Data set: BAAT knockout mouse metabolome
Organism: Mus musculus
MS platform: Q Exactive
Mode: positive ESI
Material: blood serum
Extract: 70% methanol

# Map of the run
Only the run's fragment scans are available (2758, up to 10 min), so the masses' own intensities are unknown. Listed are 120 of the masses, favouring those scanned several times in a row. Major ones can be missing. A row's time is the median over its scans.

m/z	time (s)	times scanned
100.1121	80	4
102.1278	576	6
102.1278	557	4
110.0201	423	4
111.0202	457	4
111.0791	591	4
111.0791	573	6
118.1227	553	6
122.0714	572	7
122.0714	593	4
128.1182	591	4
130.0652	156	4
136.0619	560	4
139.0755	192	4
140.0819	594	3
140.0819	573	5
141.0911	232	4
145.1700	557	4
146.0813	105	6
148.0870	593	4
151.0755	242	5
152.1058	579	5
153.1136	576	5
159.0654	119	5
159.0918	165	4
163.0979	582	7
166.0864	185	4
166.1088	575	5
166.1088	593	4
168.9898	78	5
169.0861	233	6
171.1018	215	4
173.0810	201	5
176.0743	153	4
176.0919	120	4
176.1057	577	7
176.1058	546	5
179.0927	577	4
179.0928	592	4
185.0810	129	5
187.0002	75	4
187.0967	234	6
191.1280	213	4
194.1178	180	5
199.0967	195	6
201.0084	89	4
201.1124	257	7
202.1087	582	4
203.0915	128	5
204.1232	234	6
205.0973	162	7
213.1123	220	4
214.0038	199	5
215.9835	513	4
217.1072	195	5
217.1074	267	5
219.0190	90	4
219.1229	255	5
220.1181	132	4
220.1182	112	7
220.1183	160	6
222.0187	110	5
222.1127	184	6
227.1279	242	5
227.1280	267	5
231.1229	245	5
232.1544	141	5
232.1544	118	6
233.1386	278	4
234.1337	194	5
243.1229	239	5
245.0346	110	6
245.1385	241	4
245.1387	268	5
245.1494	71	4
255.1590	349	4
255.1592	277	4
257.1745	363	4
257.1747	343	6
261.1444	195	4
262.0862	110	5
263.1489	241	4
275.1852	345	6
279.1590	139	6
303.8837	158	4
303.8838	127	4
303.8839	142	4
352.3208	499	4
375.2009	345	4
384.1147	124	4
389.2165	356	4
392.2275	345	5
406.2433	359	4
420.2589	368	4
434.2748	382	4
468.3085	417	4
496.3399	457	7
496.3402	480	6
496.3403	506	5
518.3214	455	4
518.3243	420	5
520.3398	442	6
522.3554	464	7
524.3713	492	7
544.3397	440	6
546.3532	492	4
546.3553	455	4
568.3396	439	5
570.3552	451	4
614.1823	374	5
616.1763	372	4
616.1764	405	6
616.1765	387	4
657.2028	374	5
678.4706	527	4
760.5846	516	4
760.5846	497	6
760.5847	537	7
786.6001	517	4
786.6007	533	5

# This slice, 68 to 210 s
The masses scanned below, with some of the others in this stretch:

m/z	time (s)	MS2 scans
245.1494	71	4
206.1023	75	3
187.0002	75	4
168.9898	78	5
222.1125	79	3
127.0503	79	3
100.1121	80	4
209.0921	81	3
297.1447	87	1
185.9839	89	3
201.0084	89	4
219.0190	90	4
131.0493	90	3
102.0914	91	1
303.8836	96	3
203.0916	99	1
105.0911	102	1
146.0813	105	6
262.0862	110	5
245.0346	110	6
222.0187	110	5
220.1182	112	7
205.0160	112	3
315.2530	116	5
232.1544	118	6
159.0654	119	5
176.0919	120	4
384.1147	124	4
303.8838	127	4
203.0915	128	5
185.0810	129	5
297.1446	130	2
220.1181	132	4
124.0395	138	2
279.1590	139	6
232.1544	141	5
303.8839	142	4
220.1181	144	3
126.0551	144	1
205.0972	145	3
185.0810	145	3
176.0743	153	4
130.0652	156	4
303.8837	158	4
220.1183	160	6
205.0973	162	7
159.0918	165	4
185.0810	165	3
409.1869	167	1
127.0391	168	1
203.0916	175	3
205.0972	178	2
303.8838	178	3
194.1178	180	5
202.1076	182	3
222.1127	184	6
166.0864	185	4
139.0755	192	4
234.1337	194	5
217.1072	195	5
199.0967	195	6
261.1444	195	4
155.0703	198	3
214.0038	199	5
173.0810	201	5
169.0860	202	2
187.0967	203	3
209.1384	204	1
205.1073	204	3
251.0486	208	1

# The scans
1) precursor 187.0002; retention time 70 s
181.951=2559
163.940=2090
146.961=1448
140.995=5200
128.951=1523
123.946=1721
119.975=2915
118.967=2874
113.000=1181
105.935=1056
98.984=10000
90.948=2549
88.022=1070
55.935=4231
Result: [M+H]+ of C3H7O7P; best candidate, uncertain: 3-phosphoglyceric acid, O=C(O)C(O)COP(=O)(O)O. Some main peaks are unassigned, so the spectrum may be mixed.

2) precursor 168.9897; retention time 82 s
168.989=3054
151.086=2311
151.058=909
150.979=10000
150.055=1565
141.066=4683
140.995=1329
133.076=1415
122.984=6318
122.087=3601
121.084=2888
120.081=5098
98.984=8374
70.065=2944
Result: Losses from the precursor: H2O to 150.979, CO to 140.995, CH2O2 to 122.984.

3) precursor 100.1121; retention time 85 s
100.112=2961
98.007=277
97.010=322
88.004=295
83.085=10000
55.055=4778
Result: The ion is C6H14N+. Confidence 1.00. Likely class: Organonitrogen compounds.
Fragment ions: 100.112 = precursor; 83.085 = C6H11+ loss of NH3; 55.055 = C4H7+ loss of C2H7N

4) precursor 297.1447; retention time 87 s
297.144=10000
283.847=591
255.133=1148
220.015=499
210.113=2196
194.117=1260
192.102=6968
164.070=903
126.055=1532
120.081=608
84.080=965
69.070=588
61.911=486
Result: Ion C14H21N2O5+, likely [M+H]+ of C14H20N2O5; structure open. Confidence 0.96. Likely class: Carboxylic acids and derivatives.
Candidates for C14H20N2O5 [M+H]+, with the chance of each: CC(=O)NC(CCCCn1cc(O)c(=O)cc1C)C(=O)O (in silico), p=0.07; CC(=O)NC(CCCCn1ccc(=O)c(O)c1C)C(=O)O (in silico), p=0.05; CC(=O)NC(CCCCNCC(=O)c1ccco1)C(=O)O (in silico), p=0.04; other, p=0.84
Fragment ions: 297.144 = precursor; 255.133 = C12H19N2O4+ loss of C2H2O; 210.113 = C11H16NO3+ loss of C3H5NO2; 194.117 = C11H16NO2+ loss of C3H5NO3; 192.102 = C11H14NO2+ loss of C3H7NO3; 164.070 = C9H10NO2+ loss of C5H11NO3; 126.055 = C6H8NO2+ loss of C8H13NO3; 120.081 = C8H10N+ loss of C6H11NO5; 84.080 = C5H10N+; 69.070 = C5H9+

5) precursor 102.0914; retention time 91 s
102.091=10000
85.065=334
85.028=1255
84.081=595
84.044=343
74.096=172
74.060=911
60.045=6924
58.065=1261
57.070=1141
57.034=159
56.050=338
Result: The ion is C5H12NO+. Confidence 1.00.
Fragment ions: 102.091 = precursor; 85.065 = C5H9O+ loss of NH3; 84.081 = C5H10N+ loss of H2O; 74.060 = C3H8NO+ loss of C2H4; 60.045 = C2H6NO+ loss of C3H6; 58.065 = C3H8N+ loss of C2H4O; 57.070 = C4H9+ loss of CH3NO; 56.050 = C3H6N+ loss of C2H6O

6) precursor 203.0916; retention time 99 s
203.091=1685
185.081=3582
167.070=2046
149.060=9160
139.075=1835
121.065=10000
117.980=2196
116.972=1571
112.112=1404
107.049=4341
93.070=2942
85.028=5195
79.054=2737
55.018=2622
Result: Tentative composition C9H15O5+. Confidence 0.89.
Fragment ions: 203.091 = precursor; 185.081 = C9H13O4+ loss of H2O; 167.070 = C9H11O3+ loss of 2 H2O; 149.060 = C9H9O2+ loss of 3 H2O; 139.075 = C8H11O2+ loss of CH2O2 + H2O; 121.065 = C8H9O+; 107.049 = C7H7O+; 93.070 = C7H9+ loss of C2H6O5; 85.028 = C4H5O2+ loss of C5H10O3; 79.054 = C6H7+ loss of C3H8O5; 55.018 = C3H3O+ loss of C6H12O4

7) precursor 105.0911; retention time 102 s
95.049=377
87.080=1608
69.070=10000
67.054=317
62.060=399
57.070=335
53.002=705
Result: Ion C5H13O2+, likely [M+H]+ of C5H12O2; structure open. Confidence 1.00. Likely class: Organooxygen compounds.
Fragment ions: 87.080 = C5H11O+ loss of H2O; 69.070 = C5H9+ loss of 2 H2O

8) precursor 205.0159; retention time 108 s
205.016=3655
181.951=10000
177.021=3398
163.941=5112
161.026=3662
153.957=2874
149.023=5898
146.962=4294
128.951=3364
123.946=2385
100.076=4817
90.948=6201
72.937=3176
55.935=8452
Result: Likely inorganic or metal-containing ion. Confidence 0.80.

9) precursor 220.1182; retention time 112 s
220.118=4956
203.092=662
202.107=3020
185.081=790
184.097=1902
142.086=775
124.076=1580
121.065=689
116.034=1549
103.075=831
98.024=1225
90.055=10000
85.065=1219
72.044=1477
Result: [M+H]+ of pantothenic acid (C9H17NO5); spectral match. CC(C)(CO)C(O)C(=O)NCCC(=O)O. Class: Organic oxygen compounds > Organooxygen compounds.
Fragment ions: 220.118 = precursor; 202.107 = C9H16NO4+ loss of H2O; 184.097 = C9H14NO3+ loss of 2 H2O; 142.086 = C7H12NO2+ loss of C2H6O3; 124.076 = C7H10NO+; 116.034 = C4H6NO3+ loss of C5H12O2; 103.075 = C5H11O2+ loss of C4H7NO3; 98.024 = C4H4NO2+; 90.055 = C3H8NO2+ loss of C6H10O3; 85.065 = C5H9O+ loss of C4H9NO4; 72.044 = C3H6NO+ loss of C6H12O4

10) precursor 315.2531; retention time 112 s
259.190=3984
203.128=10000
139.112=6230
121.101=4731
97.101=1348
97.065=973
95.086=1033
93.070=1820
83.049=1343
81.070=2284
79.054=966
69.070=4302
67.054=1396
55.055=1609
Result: Level 2: Dibutyl sebacate | C18H34O4 | [M+H]+ | CCCCOC(=O)CCCCCCCCC(=O)OCCCC. Compound class: Lipids and lipid-like molecules / Fatty Acyls.
Fragment ions: 259.190 = C14H27O4+ loss of C4H8; 203.128 = C10H19O4+ loss of C8H16; 139.112 = C9H15O+ loss of C9H20O3; 121.101 = C9H13+; 97.101 = C7H13+; 97.065 = C6H9O+; 95.086 = C7H11+; 93.070 = C7H9+; 83.049 = C5H7O+; 81.070 = C6H9+; 79.054 = C6H7+; 69.070 = C5H9+; 67.054 = C5H7+; 55.055 = C4H7+

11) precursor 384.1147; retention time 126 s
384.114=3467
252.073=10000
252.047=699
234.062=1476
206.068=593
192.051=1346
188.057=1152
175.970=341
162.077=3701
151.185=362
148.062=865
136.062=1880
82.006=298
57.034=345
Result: [M+H]+, C14H17N5O8, O=C(O)CC(Nc1ncnc2c1ncn2C1OC(CO)C(O)C1O)C(=O)O, S-N6-succinyladenosine [level 2].
Fragment ions: 384.114 = precursor; 252.073 = C9H10N5O4+ loss of C5H8O4; 234.062 = C9H8N5O3+ loss of C5H10O5; 206.068 = C8H8N5O2+ loss of C6H10O6; 192.051 = C7H6N5O2+ loss of C7H12O6; 188.057 = C8H6N5O+ loss of C6H12O7; 162.077 = C7H8N5+; 148.062 = C6H6N5+; 136.062 = C5H6N5+ protonated adenine

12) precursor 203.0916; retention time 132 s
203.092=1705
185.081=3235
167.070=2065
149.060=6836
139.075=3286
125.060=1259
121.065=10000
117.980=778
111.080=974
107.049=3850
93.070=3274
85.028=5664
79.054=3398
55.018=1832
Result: Tentative composition C9H15O5+. Confidence 0.89.
Fragment ions: 203.092 = precursor; 185.081 = C9H13O4+ loss of H2O; 167.070 = C9H11O3+ loss of 2 H2O; 149.060 = C9H9O2+ loss of 3 H2O; 139.075 = C8H11O2+ loss of CH2O2 + H2O; 125.060 = C7H9O2+ loss of C2H6O3; 121.065 = C8H9O+; 111.080 = C7H11O+ loss of C2H4O4; 107.049 = C7H7O+; 93.070 = C7H9+ loss of C2H6O5; 85.028 = C4H5O2+ loss of C5H10O3; 79.054 = C6H7+ loss of C3H8O5; 55.018 = C3H3O+ loss of C6H12O4

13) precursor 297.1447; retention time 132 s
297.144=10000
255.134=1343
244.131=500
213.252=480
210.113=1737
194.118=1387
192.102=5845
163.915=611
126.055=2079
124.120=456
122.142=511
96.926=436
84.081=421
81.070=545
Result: Ion C14H21N2O5+, likely [M+H]+ of C14H20N2O5; structure open. Confidence 0.93. Likely class: Carboxylic acids and derivatives.
Candidates for C14H20N2O5 [M+H]+, with the chance of each: CC(=O)NC(CCCCn1cc(O)c(=O)cc1C)C(=O)O (in silico), p=0.07; CC(=O)NC(CCCCn1ccc(=O)c(O)c1C)C(=O)O (in silico), p=0.05; CC(=O)NC(CCCCNCC(=O)c1ccco1)C(=O)O (in silico), p=0.04; other, p=0.84
Fragment ions: 297.144 = precursor; 255.134 = C12H19N2O4+ loss of C2H2O; 210.113 = C11H16NO3+ loss of C3H5NO2; 194.118 = C11H16NO2+ loss of C3H5NO3; 192.102 = C11H14NO2+ loss of C3H7NO3; 126.055 = C6H8NO2+ loss of C8H13NO3; 84.081 = C5H10N+; 81.070 = C6H9+

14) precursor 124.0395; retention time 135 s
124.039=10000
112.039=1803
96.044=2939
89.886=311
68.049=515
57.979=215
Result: The ion is C6H6NO2+. Confidence 0.98.
Candidates for C6H5NO2 [M+H]+, with the chance of each: 5-hydroxypyridine-2-carbaldehyde, O=Cc1ccc(O)cn1, p=0.10; 3-hydroxypyridine-2-carbaldehyde, O=Cc1ncccc1O, p=0.04; 4-oxo-1H-pyridine-2-carbaldehyde, O=Cc1cc(=O)cc[nH]1, p=0.04; [1,3]dioxolo[4,5-b]pyridine, c1cnc2c(c1)OCO2, p=0.04; other, p=0.78
Fragment ions: 124.039 = precursor; 96.044 = C5H6NO+ loss of CO; 68.049 = C4H6N+ loss of C2O2

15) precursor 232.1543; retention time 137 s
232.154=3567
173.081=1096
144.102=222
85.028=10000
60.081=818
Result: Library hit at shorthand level: CAR 4:0 | C11H22NO4 | [M]+. The spectrum gives chain length, not branching or attachment site. Belongs to acylcarnitine.
Fragment ions: 232.154 = precursor; 173.081 = C8H13O4+ loss of C3H9N; 144.102 = C7H14NO2+ loss of C4H8O2; 85.028 = C4H5O2+ loss of C7H17NO2; 60.081 = C3H10N+ loss of C8H12O4

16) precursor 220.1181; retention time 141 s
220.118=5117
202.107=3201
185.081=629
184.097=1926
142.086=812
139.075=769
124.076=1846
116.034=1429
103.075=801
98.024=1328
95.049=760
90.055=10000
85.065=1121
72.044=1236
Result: [M+H]+ of pantothenic acid (C9H17NO5); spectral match. CC(C)(CO)C(O)C(=O)NCCC(=O)O. (Organic oxygen compounds > Organooxygen compounds).
Fragment ions: 220.118 = precursor; 202.107 = C9H16NO4+ loss of H2O; 184.097 = C9H14NO3+ loss of 2 H2O; 142.086 = C7H12NO2+ loss of C2H6O3; 124.076 = C7H10NO+; 116.034 = C4H6NO3+ loss of C5H12O2; 103.075 = C5H11O2+ loss of C4H7NO3; 98.024 = C4H4NO2+; 95.049 = C6H7O+; 90.055 = C3H8NO2+ loss of C6H10O3; 85.065 = C5H9O+ loss of C4H9NO4; 72.044 = C3H6NO+ loss of C6H12O4

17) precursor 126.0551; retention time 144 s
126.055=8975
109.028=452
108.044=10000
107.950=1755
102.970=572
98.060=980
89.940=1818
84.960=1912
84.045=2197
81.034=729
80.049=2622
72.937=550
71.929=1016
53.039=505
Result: The ion is C6H8NO2+. Confidence 1.00.
Candidates for C6H7NO2 [M+H]+, with the chance of each: 4-Aminocatechol, Nc1ccc(O)c(O)c1, p=0.16; 4-aminobenzene-1,3-diol, Nc1ccc(O)cc1O, p=0.06; CC(=O)c1cc[nH]c1O (in silico), p=0.03; other, p=0.75
Fragment ions: 126.055 = precursor; 109.028 = C6H5O2+ loss of NH3; 108.044 = C6H6NO+ loss of H2O; 98.060 = C5H8NO+ loss of CO; 84.045 = C4H6NO+ loss of C2H2O; 81.034 = C5H5O+ loss of CH3NO; 80.049 = C5H6N+ loss of CH2O2; 53.039 = C4H5+ loss of C2H3NO2

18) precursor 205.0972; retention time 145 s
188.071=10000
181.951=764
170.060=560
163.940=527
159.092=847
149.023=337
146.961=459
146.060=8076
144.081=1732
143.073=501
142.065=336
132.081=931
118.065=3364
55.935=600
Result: Neutral formula C11H12N2O2 ([M+H]+); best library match Tryptophan, SMILES NC(Cc1c[nH]c2ccccc12)C(=O)O.
Fragment ions: 188.071 = C11H10NO2+ loss of NH3; 170.060 = C11H8NO+ loss of H2O + NH3; 159.092 = C10H11N2+ tryptophan immonium; 146.060 = C9H8NO+ loss of C2H5NO; 144.081 = C10H10N+ loss of CH3NO2; 142.065 = C10H8N+ loss of CH5NO2; 132.081 = C9H10N+ loss of C2H3NO2; 118.065 = C8H8N+ loss of C3H5NO2

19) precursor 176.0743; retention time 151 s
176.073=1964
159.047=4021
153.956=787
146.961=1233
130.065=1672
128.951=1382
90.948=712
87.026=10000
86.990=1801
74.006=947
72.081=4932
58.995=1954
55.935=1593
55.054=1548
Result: Ion C7H14NO2S+, likely [M+H]+ of C7H13NO2S; structure open. Confidence 0.96. Likely class: Carboxylic acids and derivatives.
Candidates for C7H13NO2S [M+H]+, with the chance of each: 2-propyl-1,3-thiazolidine-4-carboxylic acid, CCCC1NC(C(=O)O)CS1, p=0.10; 2-propan-2-yl-1,3-thiazolidine-4-carboxylic acid, CC(C)C1NC(C(=O)O)CS1, p=0.07; other, p=0.83
Fragment ions: 176.073 = precursor; 159.047 = C7H11O2S+ loss of NH3; 87.026 = C4H7S+ loss of C3H7NO2; 86.990 = C3H3OS+ loss of C4H11NO; 74.006 = C2H4NS+ loss of C5H10O2; 72.081 = C4H10N+ loss of C3H4O2S; 58.995 = C2H3S+ loss of C5H11NO2; 55.054 = C4H7+ loss of C3H7NO2S

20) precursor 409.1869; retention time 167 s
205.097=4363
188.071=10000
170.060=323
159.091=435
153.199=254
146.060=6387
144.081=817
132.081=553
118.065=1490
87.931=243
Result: The ion is C22H25N4O4+. Confidence 0.99. Likely class: Indoles and derivatives.
Fragment ions: 205.097 = C11H13N2O2+; 188.071 = C11H10NO2+; 159.091 = C10H11N2+; 146.060 = C9H8NO+; 144.081 = C10H10N+; 132.081 = C9H10N+; 118.065 = C8H8N+

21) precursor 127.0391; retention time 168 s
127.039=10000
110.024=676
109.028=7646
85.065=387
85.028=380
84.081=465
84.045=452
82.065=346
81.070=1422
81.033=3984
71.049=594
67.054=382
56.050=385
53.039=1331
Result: The ion is C6H7O3+. Confidence 1.00. Likely class: Phenols.
Fragment ions: 127.039 = precursor; 109.028 = C6H5O2+ loss of H2O; 85.028 = C4H5O2+ loss of C2H2O; 81.033 = C5H5O+ loss of CH2O2; 71.049 = C4H7O+ loss of C2O2; 53.039 = C4H5+ loss of C2H2O3

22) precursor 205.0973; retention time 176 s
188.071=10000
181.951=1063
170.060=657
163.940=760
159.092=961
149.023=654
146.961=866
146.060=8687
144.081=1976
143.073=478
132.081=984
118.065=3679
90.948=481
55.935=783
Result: Putatively Tryptophan (C11H12N2O2, [M+H]+): NC(Cc1c[nH]c2ccccc12)C(=O)O. (Indoles and derivatives).
Fragment ions: 188.071 = C11H10NO2+ loss of NH3; 170.060 = C11H8NO+ loss of H2O + NH3; 159.092 = C10H11N2+ tryptophan immonium; 146.060 = C9H8NO+ loss of C2H5NO; 144.081 = C10H10N+ loss of CH3NO2; 132.081 = C9H10N+ loss of C2H3NO2; 118.065 = C8H8N+ loss of C3H5NO2

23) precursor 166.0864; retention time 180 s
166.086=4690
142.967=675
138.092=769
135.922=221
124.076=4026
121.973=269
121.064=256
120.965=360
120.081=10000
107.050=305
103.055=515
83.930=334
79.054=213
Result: [M+H]+ of C9H11NO2, probably Phenylalanine, NC(Cc1ccccc1)C(=O)O. Confidence 0.81. Likely class: Carboxylic acids and derivatives.
Candidates for C9H11NO2 [M+H]+, with the chance of each: Phenylalanine, NC(Cc1ccccc1)C(=O)O, p=0.81; other, p=0.19
Fragment ions: 166.086 = precursor; 138.092 = C8H12NO+ loss of CO; 124.076 = C7H10NO+ loss of C2H2O; 120.081 = C8H10N+ phenylalanine immonium; 103.055 = C8H7+ loss of CH5NO2

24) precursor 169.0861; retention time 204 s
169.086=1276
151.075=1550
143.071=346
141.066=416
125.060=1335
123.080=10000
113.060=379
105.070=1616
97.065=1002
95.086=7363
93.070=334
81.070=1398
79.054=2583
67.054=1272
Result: The ion is C9H13O3+. May be an in-source fragment. Confidence 1.00.
Fragment ions: 169.086 = precursor; 151.075 = C9H11O2+ loss of H2O; 125.060 = C7H9O2+ loss of C2H4O; 123.080 = C8H11O+ loss of CH2O2; 105.070 = C8H9+ loss of CH2O2 + H2O; 97.065 = C6H9O+ loss of C3H4O2; 95.086 = C7H11+ loss of C2H2O3; 81.070 = C6H9+ loss of C3H4O3; 79.054 = C6H7+ loss of C3H6O3; 67.054 = C5H7+ loss of C4H6O3

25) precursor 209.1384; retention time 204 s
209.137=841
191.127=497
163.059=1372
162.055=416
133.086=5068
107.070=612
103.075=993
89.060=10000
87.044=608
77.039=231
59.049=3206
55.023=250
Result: Ion C9H21O5+, likely [M+H]+ of C9H20O5; structure open. Confidence 0.98. Likely class: Organooxygen compounds.
Candidates for C9H20O5 [M+H]+, with the chance of each: 2-[2-[2-(2-hydroxyethoxy)ethoxy]ethoxy]propan-1-ol, CC(CO)OCCOCCOCCO (in silico), p=0.16; COCCOCCOCCOCCO, p=0.06; other, p=0.78
Fragment ions: 209.137 = precursor; 191.127 = C9H19O4+ loss of H2O; 133.086 = C6H13O3+ loss of C3H8O2; 107.070 = C4H11O3+ loss of C5H10O2; 103.075 = C5H11O2+ loss of C4H10O3; 89.060 = C4H9O2+ loss of C5H12O3; 87.044 = C4H7O2+; 59.049 = C3H7O+ loss of C6H14O4

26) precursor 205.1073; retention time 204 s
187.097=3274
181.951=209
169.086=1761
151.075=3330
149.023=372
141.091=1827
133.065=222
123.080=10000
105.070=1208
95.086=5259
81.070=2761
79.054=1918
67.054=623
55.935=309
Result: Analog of Hydroxysebacic acid (O=C(O)CCCCCCC(O)CC(=O)O); mass difference -14.0157, -CH2. Likely C9H16O5, observed as [M+H]+. Reads as one CH2 fewer (demethylated form or lower homolog). The scaffold is a hypothesis.
Fragment ions: 187.097 = C9H15O4+ loss of H2O; 169.086 = C9H13O3+ loss of 2 H2O; 151.075 = C9H11O2+ loss of 3 H2O; 141.091 = C8H13O2+ loss of CH2O2 + H2O; 133.065 = C9H9O+; 123.080 = C8H11O+; 105.070 = C8H9+; 95.086 = C7H11+ loss of C2H6O5; 81.070 = C6H9+ loss of C3H8O5; 79.054 = C6H7+; 67.054 = C5H7+ loss of C4H10O5

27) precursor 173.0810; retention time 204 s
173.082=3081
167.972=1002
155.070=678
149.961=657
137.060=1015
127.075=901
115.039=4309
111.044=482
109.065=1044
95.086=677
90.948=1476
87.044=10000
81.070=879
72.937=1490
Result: Tentative composition C8H13O4+. Confidence 0.69.
Fragment ions: 173.082 = precursor; 155.070 = C8H11O3+ loss of H2O; 137.060 = C8H9O2+ loss of 2 H2O; 127.075 = C7H11O2+ loss of CH2O2; 115.039 = C5H7O3+ loss of C3H6O; 111.044 = C6H7O2+ loss of C2H6O2; 109.065 = C7H9O+ loss of CH2O2 + H2O; 95.086 = C7H11+ loss of CH2O4; 87.044 = C4H7O2+ loss of C4H6O2; 81.070 = C6H9+ loss of C2H4O4

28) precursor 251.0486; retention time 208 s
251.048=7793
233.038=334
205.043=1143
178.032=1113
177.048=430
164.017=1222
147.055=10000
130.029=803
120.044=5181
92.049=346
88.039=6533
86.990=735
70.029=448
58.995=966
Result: Ion C11H11N2O3S+, likely [M+H]+ of C11H10N2O3S; structure open. Confidence 0.99.
Candidates for C11H10N2O3S [M+H]+, with the chance of each: O=C(O)C1CSC2(N1)C(=O)Nc1ccccc12, p=0.26; O=C(O)C1CSC2Nc3ccccc3C(=O)N21 (in silico), p=0.09; other, p=0.65
Fragment ions: 251.048 = precursor; 205.043 = C10H9N2OS+ loss of CH2O2; 178.032 = C9H8NOS+ loss of C2H3NO2; 177.048 = C9H9N2S+ loss of C2H2O3; 164.017 = C8H6NOS+ loss of C3H5NO2; 147.055 = C8H7N2O+ loss of C3H4O2S; 120.044 = C7H6NO+ loss of C4H5NO2S; 88.039 = C3H6NO2+ loss of C8H5NOS; 86.990 = C3H3OS+ loss of C8H8N2O2; 70.029 = C3H4NO+ loss of C8H7NO2S; 58.995 = C2H3S+ loss of C9H8N2O3

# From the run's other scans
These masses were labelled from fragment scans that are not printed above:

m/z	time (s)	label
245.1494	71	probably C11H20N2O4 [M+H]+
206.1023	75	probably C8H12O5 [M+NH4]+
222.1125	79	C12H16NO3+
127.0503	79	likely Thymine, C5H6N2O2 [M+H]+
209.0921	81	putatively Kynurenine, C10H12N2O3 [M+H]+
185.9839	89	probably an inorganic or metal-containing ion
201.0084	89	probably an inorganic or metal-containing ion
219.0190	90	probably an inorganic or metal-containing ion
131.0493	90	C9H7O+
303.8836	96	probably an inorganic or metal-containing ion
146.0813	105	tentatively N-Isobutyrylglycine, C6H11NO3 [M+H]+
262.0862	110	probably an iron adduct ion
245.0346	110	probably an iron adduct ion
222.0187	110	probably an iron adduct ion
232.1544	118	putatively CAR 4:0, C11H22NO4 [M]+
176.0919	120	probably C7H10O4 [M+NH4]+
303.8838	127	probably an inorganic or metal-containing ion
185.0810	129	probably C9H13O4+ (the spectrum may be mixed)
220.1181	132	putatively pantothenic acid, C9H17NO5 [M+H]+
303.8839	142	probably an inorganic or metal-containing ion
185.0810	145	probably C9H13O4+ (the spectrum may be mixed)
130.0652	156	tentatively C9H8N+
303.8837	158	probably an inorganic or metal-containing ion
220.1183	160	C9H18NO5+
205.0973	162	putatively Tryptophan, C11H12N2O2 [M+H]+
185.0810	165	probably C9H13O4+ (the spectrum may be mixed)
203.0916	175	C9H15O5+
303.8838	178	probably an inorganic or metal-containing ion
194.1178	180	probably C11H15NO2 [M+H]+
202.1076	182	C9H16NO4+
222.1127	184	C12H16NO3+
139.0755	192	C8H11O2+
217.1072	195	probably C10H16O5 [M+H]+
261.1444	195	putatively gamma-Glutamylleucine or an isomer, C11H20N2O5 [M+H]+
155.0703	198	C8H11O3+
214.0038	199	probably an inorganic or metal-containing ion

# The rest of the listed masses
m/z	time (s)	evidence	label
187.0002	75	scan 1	tentatively 3-phosphoglyceric acid, C3H7O7P [M+H]+ (the spectrum may be mixed)
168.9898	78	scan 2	not assigned
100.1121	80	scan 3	C6H14N+
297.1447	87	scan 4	probably C14H20N2O5 [M+H]+
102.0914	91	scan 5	C5H12NO+
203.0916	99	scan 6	tentatively C9H15O5+
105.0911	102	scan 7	probably C5H12O2 [M+H]+
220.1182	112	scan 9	putatively pantothenic acid, C9H17NO5 [M+H]+
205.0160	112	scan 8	probably an inorganic or metal-containing ion
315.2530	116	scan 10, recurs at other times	putatively Dibutyl sebacate, C18H34O4 [M+H]+, usually a lab contaminant (perhaps background, or a peak's tail)
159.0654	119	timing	probably [M+H]+ of the molecule that gives 176.0919 (C7H10O4)
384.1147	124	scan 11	putatively S-N6-succinyladenosine, C14H17N5O8 [M+H]+
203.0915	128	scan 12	tentatively C9H15O5+
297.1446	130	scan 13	probably C14H20N2O5 [M+H]+
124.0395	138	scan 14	C6H6NO2+
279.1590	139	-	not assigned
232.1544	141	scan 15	putatively CAR 4:0, C11H22NO4 [M]+
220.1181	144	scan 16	putatively pantothenic acid, C9H17NO5 [M+H]+
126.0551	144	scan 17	C6H8NO2+
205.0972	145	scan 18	putatively Tryptophan, C11H12N2O2 [M+H]+
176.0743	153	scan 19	probably C7H13NO2S [M+H]+
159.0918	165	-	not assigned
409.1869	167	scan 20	C22H25N4O4+
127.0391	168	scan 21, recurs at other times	C6H7O3+ (perhaps background, or a peak's tail)
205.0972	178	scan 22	putatively Tryptophan, C11H12N2O2 [M+H]+
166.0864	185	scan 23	likely Phenylalanine, C9H11NO2 [M+H]+
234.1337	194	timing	probably [M+NH4]+ of the molecule that gives 217.1072 (C10H16O5)
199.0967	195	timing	probably [M+H-H2O]+ of the molecule that gives 217.1072 (C10H16O5)
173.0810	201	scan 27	tentatively C8H13O4+
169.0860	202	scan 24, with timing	probably [M+H-2H2O]+ of the molecule that gives 205.1073 (C9H16O5)
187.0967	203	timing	probably [M+H-H2O]+ of the molecule that gives 205.1073 (C9H16O5)
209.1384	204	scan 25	probably C9H20O5 [M+H]+
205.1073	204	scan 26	probably C9H16O5 [M+H]+
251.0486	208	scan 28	probably C11H10N2O3S [M+H]+

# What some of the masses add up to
- At 120 s, 2 masses probably come from one molecule, C7H10O4: 176.0919 [M+NH4]+ and 159.0654 [M+H]+.
- At 195 s, 3 masses probably come from one molecule, C10H16O5: 217.1072 [M+H]+, 234.1337 [M+NH4]+ and 199.0967 [M+H-H2O]+.
- At 204 s, 3 masses probably come from one molecule, C9H16O5: 205.1073 [M+H]+, 187.0967 [M+H-H2O]+ and 169.0860 [M+H-2H2O]+.